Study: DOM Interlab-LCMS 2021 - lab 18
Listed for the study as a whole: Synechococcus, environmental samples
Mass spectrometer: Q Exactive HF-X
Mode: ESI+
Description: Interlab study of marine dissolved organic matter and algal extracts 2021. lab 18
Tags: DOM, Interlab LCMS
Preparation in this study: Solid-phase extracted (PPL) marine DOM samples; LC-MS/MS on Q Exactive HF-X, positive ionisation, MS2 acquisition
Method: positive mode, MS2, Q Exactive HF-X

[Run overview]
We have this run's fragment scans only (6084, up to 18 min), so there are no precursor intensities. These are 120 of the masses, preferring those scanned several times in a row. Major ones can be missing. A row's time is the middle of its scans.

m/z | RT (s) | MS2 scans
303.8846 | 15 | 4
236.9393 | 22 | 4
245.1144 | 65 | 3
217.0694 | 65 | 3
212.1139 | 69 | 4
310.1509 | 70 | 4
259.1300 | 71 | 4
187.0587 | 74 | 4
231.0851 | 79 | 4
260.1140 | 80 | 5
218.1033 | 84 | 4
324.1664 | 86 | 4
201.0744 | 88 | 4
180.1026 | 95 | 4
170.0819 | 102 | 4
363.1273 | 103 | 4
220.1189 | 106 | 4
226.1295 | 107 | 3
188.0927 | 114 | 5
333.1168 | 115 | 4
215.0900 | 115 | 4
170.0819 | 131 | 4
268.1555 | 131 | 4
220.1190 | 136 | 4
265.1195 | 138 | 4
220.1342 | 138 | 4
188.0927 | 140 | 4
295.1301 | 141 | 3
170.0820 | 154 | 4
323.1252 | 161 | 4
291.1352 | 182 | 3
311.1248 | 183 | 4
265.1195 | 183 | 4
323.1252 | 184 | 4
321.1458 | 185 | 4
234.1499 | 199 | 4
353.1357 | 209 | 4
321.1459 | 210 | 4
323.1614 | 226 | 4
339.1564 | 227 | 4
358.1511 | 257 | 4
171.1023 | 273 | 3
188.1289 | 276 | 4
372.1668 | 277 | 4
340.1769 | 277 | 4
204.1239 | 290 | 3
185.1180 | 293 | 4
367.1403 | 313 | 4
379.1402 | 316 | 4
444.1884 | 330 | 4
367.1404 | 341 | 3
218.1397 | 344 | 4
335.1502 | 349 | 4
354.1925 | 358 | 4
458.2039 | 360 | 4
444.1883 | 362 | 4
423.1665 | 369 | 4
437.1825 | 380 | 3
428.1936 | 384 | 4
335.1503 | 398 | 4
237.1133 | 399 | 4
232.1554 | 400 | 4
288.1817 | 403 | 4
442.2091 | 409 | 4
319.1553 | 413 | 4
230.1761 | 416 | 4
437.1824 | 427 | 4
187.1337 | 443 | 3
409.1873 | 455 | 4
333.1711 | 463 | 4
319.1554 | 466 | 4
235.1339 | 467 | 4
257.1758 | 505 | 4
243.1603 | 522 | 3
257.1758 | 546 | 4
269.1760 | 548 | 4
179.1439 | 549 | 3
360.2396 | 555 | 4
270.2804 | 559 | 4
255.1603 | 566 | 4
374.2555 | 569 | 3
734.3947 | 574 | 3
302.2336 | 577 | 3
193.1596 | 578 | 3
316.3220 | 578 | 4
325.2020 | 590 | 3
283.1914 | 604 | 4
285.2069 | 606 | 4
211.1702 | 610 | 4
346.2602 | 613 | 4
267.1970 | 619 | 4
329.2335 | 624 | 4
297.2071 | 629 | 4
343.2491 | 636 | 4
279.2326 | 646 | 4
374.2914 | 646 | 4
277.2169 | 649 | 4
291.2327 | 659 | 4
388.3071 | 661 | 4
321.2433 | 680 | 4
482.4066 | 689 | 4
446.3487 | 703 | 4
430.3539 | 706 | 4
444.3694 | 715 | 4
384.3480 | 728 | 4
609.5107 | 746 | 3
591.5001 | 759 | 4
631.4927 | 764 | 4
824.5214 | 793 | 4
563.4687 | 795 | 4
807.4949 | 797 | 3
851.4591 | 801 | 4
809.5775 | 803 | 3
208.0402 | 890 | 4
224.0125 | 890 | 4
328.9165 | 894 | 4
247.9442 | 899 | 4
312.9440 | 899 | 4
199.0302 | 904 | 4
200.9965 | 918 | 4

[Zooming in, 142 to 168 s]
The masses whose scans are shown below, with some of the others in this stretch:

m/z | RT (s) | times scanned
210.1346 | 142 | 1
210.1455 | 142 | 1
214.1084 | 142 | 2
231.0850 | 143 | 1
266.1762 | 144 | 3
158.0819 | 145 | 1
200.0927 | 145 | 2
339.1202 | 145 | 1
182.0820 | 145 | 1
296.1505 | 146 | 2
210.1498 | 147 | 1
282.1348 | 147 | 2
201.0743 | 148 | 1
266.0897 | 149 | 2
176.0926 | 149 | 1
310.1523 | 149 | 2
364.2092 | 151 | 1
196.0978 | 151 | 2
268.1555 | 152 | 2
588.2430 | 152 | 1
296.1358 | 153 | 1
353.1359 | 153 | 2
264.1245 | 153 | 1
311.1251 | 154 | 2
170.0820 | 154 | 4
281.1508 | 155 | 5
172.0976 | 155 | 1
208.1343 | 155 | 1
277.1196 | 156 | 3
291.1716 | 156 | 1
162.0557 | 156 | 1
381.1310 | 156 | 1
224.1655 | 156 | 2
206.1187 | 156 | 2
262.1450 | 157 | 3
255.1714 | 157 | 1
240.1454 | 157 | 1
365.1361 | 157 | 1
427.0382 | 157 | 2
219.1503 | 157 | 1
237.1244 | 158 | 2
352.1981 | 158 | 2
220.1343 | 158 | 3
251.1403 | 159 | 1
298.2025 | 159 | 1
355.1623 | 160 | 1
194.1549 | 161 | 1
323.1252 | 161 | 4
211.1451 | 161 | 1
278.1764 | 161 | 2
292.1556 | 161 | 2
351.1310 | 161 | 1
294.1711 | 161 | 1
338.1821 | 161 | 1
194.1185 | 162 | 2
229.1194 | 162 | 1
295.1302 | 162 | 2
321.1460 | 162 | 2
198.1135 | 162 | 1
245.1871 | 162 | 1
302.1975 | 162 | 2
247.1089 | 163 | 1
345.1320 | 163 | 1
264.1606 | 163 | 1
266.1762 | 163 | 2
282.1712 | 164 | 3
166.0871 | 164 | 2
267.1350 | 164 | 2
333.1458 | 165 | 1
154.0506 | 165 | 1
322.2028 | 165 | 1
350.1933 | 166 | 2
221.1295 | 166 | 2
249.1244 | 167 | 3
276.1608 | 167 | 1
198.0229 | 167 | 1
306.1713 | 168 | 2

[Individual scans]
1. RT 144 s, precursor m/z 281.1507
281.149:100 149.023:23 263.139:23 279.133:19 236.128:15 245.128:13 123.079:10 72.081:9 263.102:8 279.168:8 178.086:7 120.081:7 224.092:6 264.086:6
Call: The ion is C14H21N2O4+.
Fragment ions:
- 281.149 precursor
- 263.139 C14H19N2O3+ loss of H2O
- 245.128 C14H17N2O2+ loss of 2 H2O
- 236.128 C13H18NO3+ loss of CH3NO
- 224.092 C11H14NO4+ loss of C3H7N
- 178.086 C10H12NO2+ loss of C4H9NO2
- 149.023 C8H5O3+ loss of C6H16N2O
- 120.081 C8H10N+ loss of C6H11NO4
- 72.081 C4H10N+

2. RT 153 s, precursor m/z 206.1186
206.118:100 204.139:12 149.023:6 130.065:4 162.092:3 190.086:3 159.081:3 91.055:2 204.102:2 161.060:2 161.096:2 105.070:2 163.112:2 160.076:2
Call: Best ion formula, uncertain: C12H16NO2+.
Fragment ions:
- 206.118 precursor
- 190.086 C11H12NO2+ loss of CH4
- 163.112 C11H15O+ loss of HNCO
- 162.092 C10H12NO+ loss of C2H4O
- 161.096 C11H13O+ loss of CH3NO
- 161.060 C10H9O2+ loss of C2H7N
- 160.076 C10H10NO+ loss of C2H6O
- 159.081 C11H11O+ loss of CH5NO
- 130.065 C9H8N+ loss of C3H8O2
- 105.070 C8H9+ loss of C4H7NO2
- 91.055 C7H7+ loss of C5H9NO2

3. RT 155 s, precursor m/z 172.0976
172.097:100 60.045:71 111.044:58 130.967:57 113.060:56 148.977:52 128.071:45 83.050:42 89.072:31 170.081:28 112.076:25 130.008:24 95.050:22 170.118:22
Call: C8H14NO3+; most likely C8H13NO3 as [M+H]+. No structure assigned.
Fragment ions:
- 172.097 precursor
- 128.071 C6H10NO2+ loss of C2H4O
- 113.060 C6H9O2+ loss of C2H5NO
- 112.076 C6H10NO+ loss of C2H4O2
- 111.044 C6H7O2+ loss of C2H7NO
- 95.050 C6H7O+ loss of C2H7NO2
- 83.050 C5H7O+ loss of C3H7NO2
- 60.045 C2H6NO+ loss of C6H8O2

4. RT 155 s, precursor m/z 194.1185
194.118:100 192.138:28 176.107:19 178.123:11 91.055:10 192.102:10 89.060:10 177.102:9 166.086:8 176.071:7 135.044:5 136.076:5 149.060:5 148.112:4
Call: C11H16NO2+; most likely C11H15NO2 as [M+H]+. No structure assigned.
Fragment ions:
- 194.118 precursor
- 176.107 C11H14NO+ loss of H2O
- 166.086 C9H12NO2+ loss of C2H4
- 149.060 C9H9O2+ loss of C2H7N
- 148.112 C10H14N+ loss of CH2O2
- 136.076 C8H10NO+ loss of C3H6O
- 135.044 C8H7O2+ loss of C3H9N
- 91.055 C7H7+ loss of C4H9NO2

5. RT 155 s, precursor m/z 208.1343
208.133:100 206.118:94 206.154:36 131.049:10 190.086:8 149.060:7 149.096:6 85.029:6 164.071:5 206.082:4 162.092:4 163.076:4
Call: The ion is C12H18NO2+.

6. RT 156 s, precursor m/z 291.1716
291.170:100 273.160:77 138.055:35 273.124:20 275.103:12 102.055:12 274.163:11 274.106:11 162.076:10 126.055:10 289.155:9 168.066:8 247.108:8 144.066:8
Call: [M+H]+ of C16H22N2O3; a weak lead is Procaterol, CCC(NC(C)C)C(O)c1ccc(O)c2nc(O)ccc12 or something close to it.
Candidates for C16H22N2O3 [M+H]+, with the chance of each:
- Procaterol, CCC(NC(C)C)C(O)c1ccc(O)c2nc(O)ccc12 11%
- other 89%
Fragment ions:
- 291.170 precursor
- 273.160 C16H21N2O2+ loss of H2O
- 247.108 C13H15N2O3+ loss of C3H8
- 168.066 C8H10NO3+ loss of C8H13N
- 144.066 C6H10NO3+ loss of C10H13N
- 138.055 C7H8NO2+ loss of C9H15NO
- 126.055 C6H8NO2+ loss of C10H15NO
- 102.055 C4H8NO2+ loss of C12H15NO

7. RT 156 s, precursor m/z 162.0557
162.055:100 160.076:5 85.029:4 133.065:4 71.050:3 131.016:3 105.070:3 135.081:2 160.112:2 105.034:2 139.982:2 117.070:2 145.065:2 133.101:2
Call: Best ion formula, uncertain: C9H8NO2+.

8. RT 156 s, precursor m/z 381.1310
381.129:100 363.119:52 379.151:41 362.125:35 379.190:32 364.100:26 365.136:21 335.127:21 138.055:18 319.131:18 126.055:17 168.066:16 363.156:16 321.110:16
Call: Best ion formula, uncertain: C17H21N2O8+.
Fragment ions:
- 381.129 precursor
- 363.119 C17H19N2O7+ loss of H2O
- 321.110 C15H17N2O6+ loss of C2H4O2
- 319.131 C16H19N2O5+ loss of CH2O3
- 168.066 C8H10NO3+
- 138.055 C7H8NO2+
- 126.055 C6H8NO2+

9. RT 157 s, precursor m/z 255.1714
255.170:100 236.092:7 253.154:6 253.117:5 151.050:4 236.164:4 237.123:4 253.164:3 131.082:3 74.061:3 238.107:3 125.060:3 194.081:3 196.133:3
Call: Best ion formula, uncertain: C13H23N2O3+.

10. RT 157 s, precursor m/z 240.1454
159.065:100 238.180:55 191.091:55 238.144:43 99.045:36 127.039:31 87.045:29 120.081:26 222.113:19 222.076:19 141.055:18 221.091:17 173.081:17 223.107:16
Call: The ion is C9H22NO6+.
Fragment ions:
- 191.091 C8H15O5+
- 173.081 C8H13O4+
- 159.065 C7H11O4+
- 141.055 C7H9O3+
- 127.039 C6H7O3+
- 99.045 C5H7O2+
- 87.045 C4H7O2+

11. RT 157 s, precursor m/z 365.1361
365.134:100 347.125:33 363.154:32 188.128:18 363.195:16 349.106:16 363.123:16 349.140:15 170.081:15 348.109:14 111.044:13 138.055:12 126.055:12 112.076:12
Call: Best ion formula, uncertain: C17H21N2O7+.
Fragment ions:
- 365.134 precursor
- 349.106 C16H17N2O7+ loss of CH4
- 348.109 C17H18NO7+ loss of NH3
- 347.125 C17H19N2O6+ loss of H2O
- 170.081 C8H12NO3+ loss of C9H9NO4
- 138.055 C7H8NO2+
- 126.055 C6H8NO2+
- 112.076 C6H10NO+
- 111.044 C6H7O2+

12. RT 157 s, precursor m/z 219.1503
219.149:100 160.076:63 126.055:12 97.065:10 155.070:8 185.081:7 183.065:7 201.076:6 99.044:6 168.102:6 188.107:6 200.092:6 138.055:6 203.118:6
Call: Best ion formula, uncertain: C13H19N2O+.
Fragment ions:
- 219.149 precursor
- 203.118 C12H15N2O+ loss of CH4
- 188.107 C12H14NO+ loss of CH5N
- 160.076 C10H10NO+ loss of C3H9N
- 97.065 C6H9O+ loss of C7H10N2

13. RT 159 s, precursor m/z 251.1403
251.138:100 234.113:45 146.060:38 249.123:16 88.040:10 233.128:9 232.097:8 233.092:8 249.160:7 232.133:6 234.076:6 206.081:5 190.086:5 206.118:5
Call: The ion is C13H19N2O3+.
Fragment ions:
- 251.138 precursor
- 234.113 C13H16NO3+ loss of NH3
- 233.128 C13H17N2O2+ loss of H2O
- 206.118 C12H16NO2+ loss of CH3NO
- 206.081 C11H12NO3+ loss of C2H7N
- 190.086 C11H12NO2+ loss of C2H7NO
- 146.060 C9H8NO+ loss of C4H11NO2
- 88.040 C3H6NO2+ loss of C10H13NO

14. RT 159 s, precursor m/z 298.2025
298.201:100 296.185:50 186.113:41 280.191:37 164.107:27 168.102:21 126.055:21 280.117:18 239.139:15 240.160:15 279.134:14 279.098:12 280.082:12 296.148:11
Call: C16H28NO4+; most likely C16H27NO4 as [M+H]+. No structure assigned.

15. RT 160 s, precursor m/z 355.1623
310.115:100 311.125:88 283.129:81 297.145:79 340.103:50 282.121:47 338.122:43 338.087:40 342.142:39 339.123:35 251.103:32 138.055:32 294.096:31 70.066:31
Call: By mass alone: 70.066 C4H8N+.

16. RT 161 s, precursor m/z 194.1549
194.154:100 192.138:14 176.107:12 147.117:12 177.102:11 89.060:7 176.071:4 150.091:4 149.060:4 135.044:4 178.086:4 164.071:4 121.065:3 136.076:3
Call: Best ion formula, uncertain: C12H20NO+. The call may need more than this one scan.

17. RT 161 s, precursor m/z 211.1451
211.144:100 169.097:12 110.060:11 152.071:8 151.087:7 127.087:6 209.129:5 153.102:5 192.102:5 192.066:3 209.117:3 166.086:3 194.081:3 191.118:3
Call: C11H19N2O2+; most likely C11H18N2O2 as [M+H]+. No structure assigned.
Fragment ions:
- 211.144 precursor
- 169.097 C8H13N2O2+ loss of C3H6
- 166.086 C9H12NO2+ loss of C2H7N
- 153.102 C8H13N2O+ loss of C3H6O
- 152.071 C8H10NO2+ loss of C3H9N
- 151.087 C8H11N2O+ loss of C3H8O
- 127.087 C6H11N2O+ loss of C5H8O
- 110.060 C6H8NO+ loss of C5H11NO

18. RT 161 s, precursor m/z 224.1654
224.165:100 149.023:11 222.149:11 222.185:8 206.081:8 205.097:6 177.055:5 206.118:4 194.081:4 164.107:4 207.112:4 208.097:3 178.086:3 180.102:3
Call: C13H22NO2+; most likely C13H21NO2 as [M+H]+. No structure assigned.

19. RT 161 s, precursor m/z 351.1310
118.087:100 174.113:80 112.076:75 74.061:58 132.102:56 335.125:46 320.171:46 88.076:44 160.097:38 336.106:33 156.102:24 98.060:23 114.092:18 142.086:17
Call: Ranked ion formulas (unconfirmed): C15H19N4O6+, score 0.23. By mass alone: 118.087 C5H12NO2+, 98.060 C5H8NO+, 88.076 C4H10NO+, 74.061 C3H8NO+.

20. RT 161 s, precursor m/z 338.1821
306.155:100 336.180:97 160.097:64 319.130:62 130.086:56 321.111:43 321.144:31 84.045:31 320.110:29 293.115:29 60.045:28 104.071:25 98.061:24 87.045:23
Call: Losses from the precursor: CH4O to 306.155. By mass alone: 104.071 C4H10NO2+, 98.061 C5H8NO+, 87.045 C4H7O2+, 84.045 C4H6NO+, 60.045 C2H6NO+.

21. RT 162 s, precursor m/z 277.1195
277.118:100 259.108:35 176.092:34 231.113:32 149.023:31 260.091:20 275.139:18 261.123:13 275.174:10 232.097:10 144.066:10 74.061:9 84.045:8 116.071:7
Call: The ion is C14H17N2O4+.
Fragment ions:
- 277.118 precursor
- 259.108 C14H15N2O3+ loss of H2O
- 232.097 C13H14NO3+ loss of CH3NO
- 231.113 C13H15N2O2+ loss of CH2O2
- 149.023 C8H5O3+ loss of C6H12N2O
- 144.066 C6H10NO3+ loss of C8H7NO
- 116.071 C5H10NO2+ loss of C9H7NO2
- 84.045 C4H6NO+ loss of C10H11NO3
- 74.061 C3H8NO+

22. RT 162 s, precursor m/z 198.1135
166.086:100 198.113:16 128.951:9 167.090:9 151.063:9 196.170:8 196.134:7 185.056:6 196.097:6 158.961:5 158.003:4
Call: C10H16NO3+; most likely C10H15NO3 as [M+H]+. No structure assigned.
Fragment ions:
- 198.113 precursor
- 166.086 C9H12NO2+ loss of CH4O

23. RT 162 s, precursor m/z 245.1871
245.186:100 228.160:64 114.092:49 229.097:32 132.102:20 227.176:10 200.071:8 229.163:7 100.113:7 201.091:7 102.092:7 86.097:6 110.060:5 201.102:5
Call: C12H25N2O3+; most likely C12H24N2O3 as [M+H]+. No structure assigned.
Candidates for C12H24N2O3 [M+H]+, with the chance of each:
- N-(6-aminohexanoyl)-6-aminohexanoic acid, NCCCCCC(=O)NCCCCCC(=O)O 10%
- other 90%
Fragment ions:
- 245.186 precursor
- 228.160 C12H22NO3+ loss of NH3
- 227.176 C12H23N2O2+ loss of H2O
- 132.102 C6H14NO2+ loss of C6H11NO
- 114.092 C6H12NO+ loss of C6H13NO2
- 110.060 C6H8NO+
- 102.092 C5H12NO+ loss of C7H13NO2
- 100.113 C6H14N+ loss of C6H11NO3
- 86.097 C5H12N+ loss of C7H13NO3

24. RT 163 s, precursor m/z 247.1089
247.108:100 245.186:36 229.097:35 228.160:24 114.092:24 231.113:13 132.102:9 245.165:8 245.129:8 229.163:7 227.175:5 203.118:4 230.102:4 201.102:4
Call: Best ion formula, uncertain: C13H15N2O3+.

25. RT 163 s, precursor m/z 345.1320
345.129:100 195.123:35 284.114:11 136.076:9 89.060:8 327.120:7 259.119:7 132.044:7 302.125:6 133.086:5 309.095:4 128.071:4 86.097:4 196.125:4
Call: Ranked ion formulas (unconfirmed): C14H21N2O8+, score 0.31. Losses from the precursor: H2O to 327.120, HNCO to 302.125. By mass alone: 89.060 C4H9O2+, 86.097 C5H12N+.

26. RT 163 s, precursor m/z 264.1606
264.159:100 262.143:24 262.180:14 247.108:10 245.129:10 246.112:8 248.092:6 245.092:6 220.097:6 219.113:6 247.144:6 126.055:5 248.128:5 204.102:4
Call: Best ion formula, uncertain: C15H22NO3+.

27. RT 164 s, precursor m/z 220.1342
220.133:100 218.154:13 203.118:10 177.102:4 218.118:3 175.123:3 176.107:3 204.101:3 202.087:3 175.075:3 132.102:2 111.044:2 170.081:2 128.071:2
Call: Best ion formula, uncertain: C13H18NO2+.

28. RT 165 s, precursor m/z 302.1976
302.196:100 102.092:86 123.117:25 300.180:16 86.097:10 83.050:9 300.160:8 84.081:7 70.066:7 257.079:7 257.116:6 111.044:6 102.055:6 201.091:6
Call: C15H28NO5+; most likely C15H27NO5 as [M+H]+. No structure assigned.
Candidates for C15H27NO5 [M+H]+, with the chance of each:
- CCON1C(C)(C)CC(OC(=O)CCC(=O)O)CC1(C)C 16%
- CC1(C)CC(OC(=O)CCC(=O)O)CC(C)(C)N1CCO 13%
- COCCN1C(C)CC(OC(=O)CCC(=O)O)CC1(C)C 4%
- other 67%
Fragment ions:
- 302.196 precursor
- 123.117 C9H15+ loss of C6H13NO5
- 111.044 C6H7O2+ loss of C9H21NO3
- 102.092 C5H12NO+
- 102.055 C4H8NO2+
- 86.097 C5H12N+
- 84.081 C5H10N+
- 83.050 C5H7O+
- 70.066 C4H8N+

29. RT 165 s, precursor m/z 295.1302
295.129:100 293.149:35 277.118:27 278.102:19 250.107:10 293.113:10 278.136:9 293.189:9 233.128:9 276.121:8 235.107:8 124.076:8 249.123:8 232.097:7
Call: C14H19N2O5+; most likely C14H18N2O5 as [M+H]+. No structure assigned.
Fragment ions:
- 295.129 precursor
- 278.102 C14H16NO5+ loss of NH3
- 277.118 C14H17N2O4+ loss of H2O
- 250.107 C13H16NO4+ loss of CH3NO
- 249.123 C13H17N2O3+ loss of CH2O2
- 235.107 C12H15N2O3+ loss of C2H4O2
- 233.128 C13H17N2O2+ loss of CH2O3
- 232.097 C13H14NO3+ loss of CH5NO2
- 124.076 C7H10NO+ loss of C7H9NO4

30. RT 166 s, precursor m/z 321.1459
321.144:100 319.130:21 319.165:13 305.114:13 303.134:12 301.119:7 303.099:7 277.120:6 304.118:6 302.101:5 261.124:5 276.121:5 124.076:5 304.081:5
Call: The ion is C16H21N2O5+.
Fragment ions:
- 321.144 precursor
- 305.114 C15H17N2O5+ loss of CH4
- 304.118 C16H18NO5+ loss of NH3
- 303.134 C16H19N2O4+ loss of H2O
- 277.120 C14H17N2O4+ loss of C2H4O
- 261.124 C14H17N2O3+ loss of C2H4O2
- 124.076 C7H10NO+ loss of C9H11NO4

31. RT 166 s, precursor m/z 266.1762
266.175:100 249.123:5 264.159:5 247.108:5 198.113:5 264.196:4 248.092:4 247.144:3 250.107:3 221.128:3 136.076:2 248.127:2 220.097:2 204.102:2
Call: Best ion formula, uncertain: C15H24NO3+.

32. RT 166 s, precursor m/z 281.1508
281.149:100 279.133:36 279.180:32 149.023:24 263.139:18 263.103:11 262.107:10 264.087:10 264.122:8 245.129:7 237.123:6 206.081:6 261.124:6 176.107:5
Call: Best ion formula, uncertain: C14H21N2O4+.

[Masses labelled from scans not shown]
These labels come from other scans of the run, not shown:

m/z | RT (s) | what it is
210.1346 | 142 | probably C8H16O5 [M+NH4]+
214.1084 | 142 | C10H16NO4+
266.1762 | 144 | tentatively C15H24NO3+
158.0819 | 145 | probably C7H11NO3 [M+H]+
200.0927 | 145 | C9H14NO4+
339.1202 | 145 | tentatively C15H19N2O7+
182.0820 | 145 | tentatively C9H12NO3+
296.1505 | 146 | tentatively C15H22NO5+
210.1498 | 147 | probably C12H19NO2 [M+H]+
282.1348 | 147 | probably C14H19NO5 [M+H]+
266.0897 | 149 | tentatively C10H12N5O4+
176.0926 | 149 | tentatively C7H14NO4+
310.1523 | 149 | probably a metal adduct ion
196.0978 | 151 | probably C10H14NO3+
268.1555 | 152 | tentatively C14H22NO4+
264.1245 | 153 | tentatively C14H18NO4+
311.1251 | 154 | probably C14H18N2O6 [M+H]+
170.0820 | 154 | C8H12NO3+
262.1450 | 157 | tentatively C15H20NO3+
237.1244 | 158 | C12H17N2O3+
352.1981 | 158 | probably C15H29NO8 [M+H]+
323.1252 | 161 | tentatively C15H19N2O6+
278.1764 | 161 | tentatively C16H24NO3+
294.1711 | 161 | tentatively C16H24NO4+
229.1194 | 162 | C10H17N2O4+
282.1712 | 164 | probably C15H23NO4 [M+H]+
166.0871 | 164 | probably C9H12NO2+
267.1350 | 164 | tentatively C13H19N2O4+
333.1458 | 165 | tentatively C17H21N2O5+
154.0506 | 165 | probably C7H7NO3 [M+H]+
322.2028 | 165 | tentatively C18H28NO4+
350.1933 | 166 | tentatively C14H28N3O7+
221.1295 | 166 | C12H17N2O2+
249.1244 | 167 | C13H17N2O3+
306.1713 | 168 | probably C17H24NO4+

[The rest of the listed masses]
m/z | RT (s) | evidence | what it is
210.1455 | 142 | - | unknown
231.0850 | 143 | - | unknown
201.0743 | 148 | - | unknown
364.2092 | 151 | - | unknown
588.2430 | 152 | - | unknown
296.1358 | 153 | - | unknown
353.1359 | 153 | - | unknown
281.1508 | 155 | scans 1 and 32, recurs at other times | C14H21N2O4+ (perhaps background, or a peak's tail)
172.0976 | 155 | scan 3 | probably C8H13NO3 [M+H]+
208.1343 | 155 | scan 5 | probably C12H18NO2+
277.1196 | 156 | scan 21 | C14H17N2O4+
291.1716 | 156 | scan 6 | tentatively Procaterol or an isomer, C16H22N2O3 [M+H]+
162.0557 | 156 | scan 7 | tentatively C9H8NO2+
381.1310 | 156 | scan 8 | tentatively C17H21N2O8+
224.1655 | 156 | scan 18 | probably C13H21NO2 [M+H]+
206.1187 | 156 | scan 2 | tentatively C12H16NO2+
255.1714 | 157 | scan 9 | tentatively C13H23N2O3+
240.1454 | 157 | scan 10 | C9H22NO6+
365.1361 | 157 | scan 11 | tentatively C17H21N2O7+
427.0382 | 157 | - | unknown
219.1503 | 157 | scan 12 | tentatively C13H19N2O+
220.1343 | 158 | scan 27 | tentatively C13H18NO2+
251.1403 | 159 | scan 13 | C13H19N2O3+
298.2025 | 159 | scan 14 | probably C16H27NO4 [M+H]+
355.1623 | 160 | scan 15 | unknown
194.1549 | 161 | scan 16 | tentatively C12H20NO+
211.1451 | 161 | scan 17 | probably C11H18N2O2 [M+H]+
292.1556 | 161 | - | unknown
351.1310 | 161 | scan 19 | unknown
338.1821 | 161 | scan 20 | unknown
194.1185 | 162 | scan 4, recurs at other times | probably C11H15NO2 [M+H]+ (perhaps background, or a peak's tail)
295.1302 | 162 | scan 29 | probably C14H18N2O5 [M+H]+
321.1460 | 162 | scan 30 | C16H21N2O5+
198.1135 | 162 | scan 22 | probably C10H15NO3 [M+H]+
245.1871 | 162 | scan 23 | probably C12H24N2O3 [M+H]+
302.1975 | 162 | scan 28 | probably C15H27NO5 [M+H]+
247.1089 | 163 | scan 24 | tentatively C13H15N2O3+
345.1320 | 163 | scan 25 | unknown
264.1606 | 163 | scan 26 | tentatively C15H22NO3+
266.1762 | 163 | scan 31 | tentatively C15H24NO3+
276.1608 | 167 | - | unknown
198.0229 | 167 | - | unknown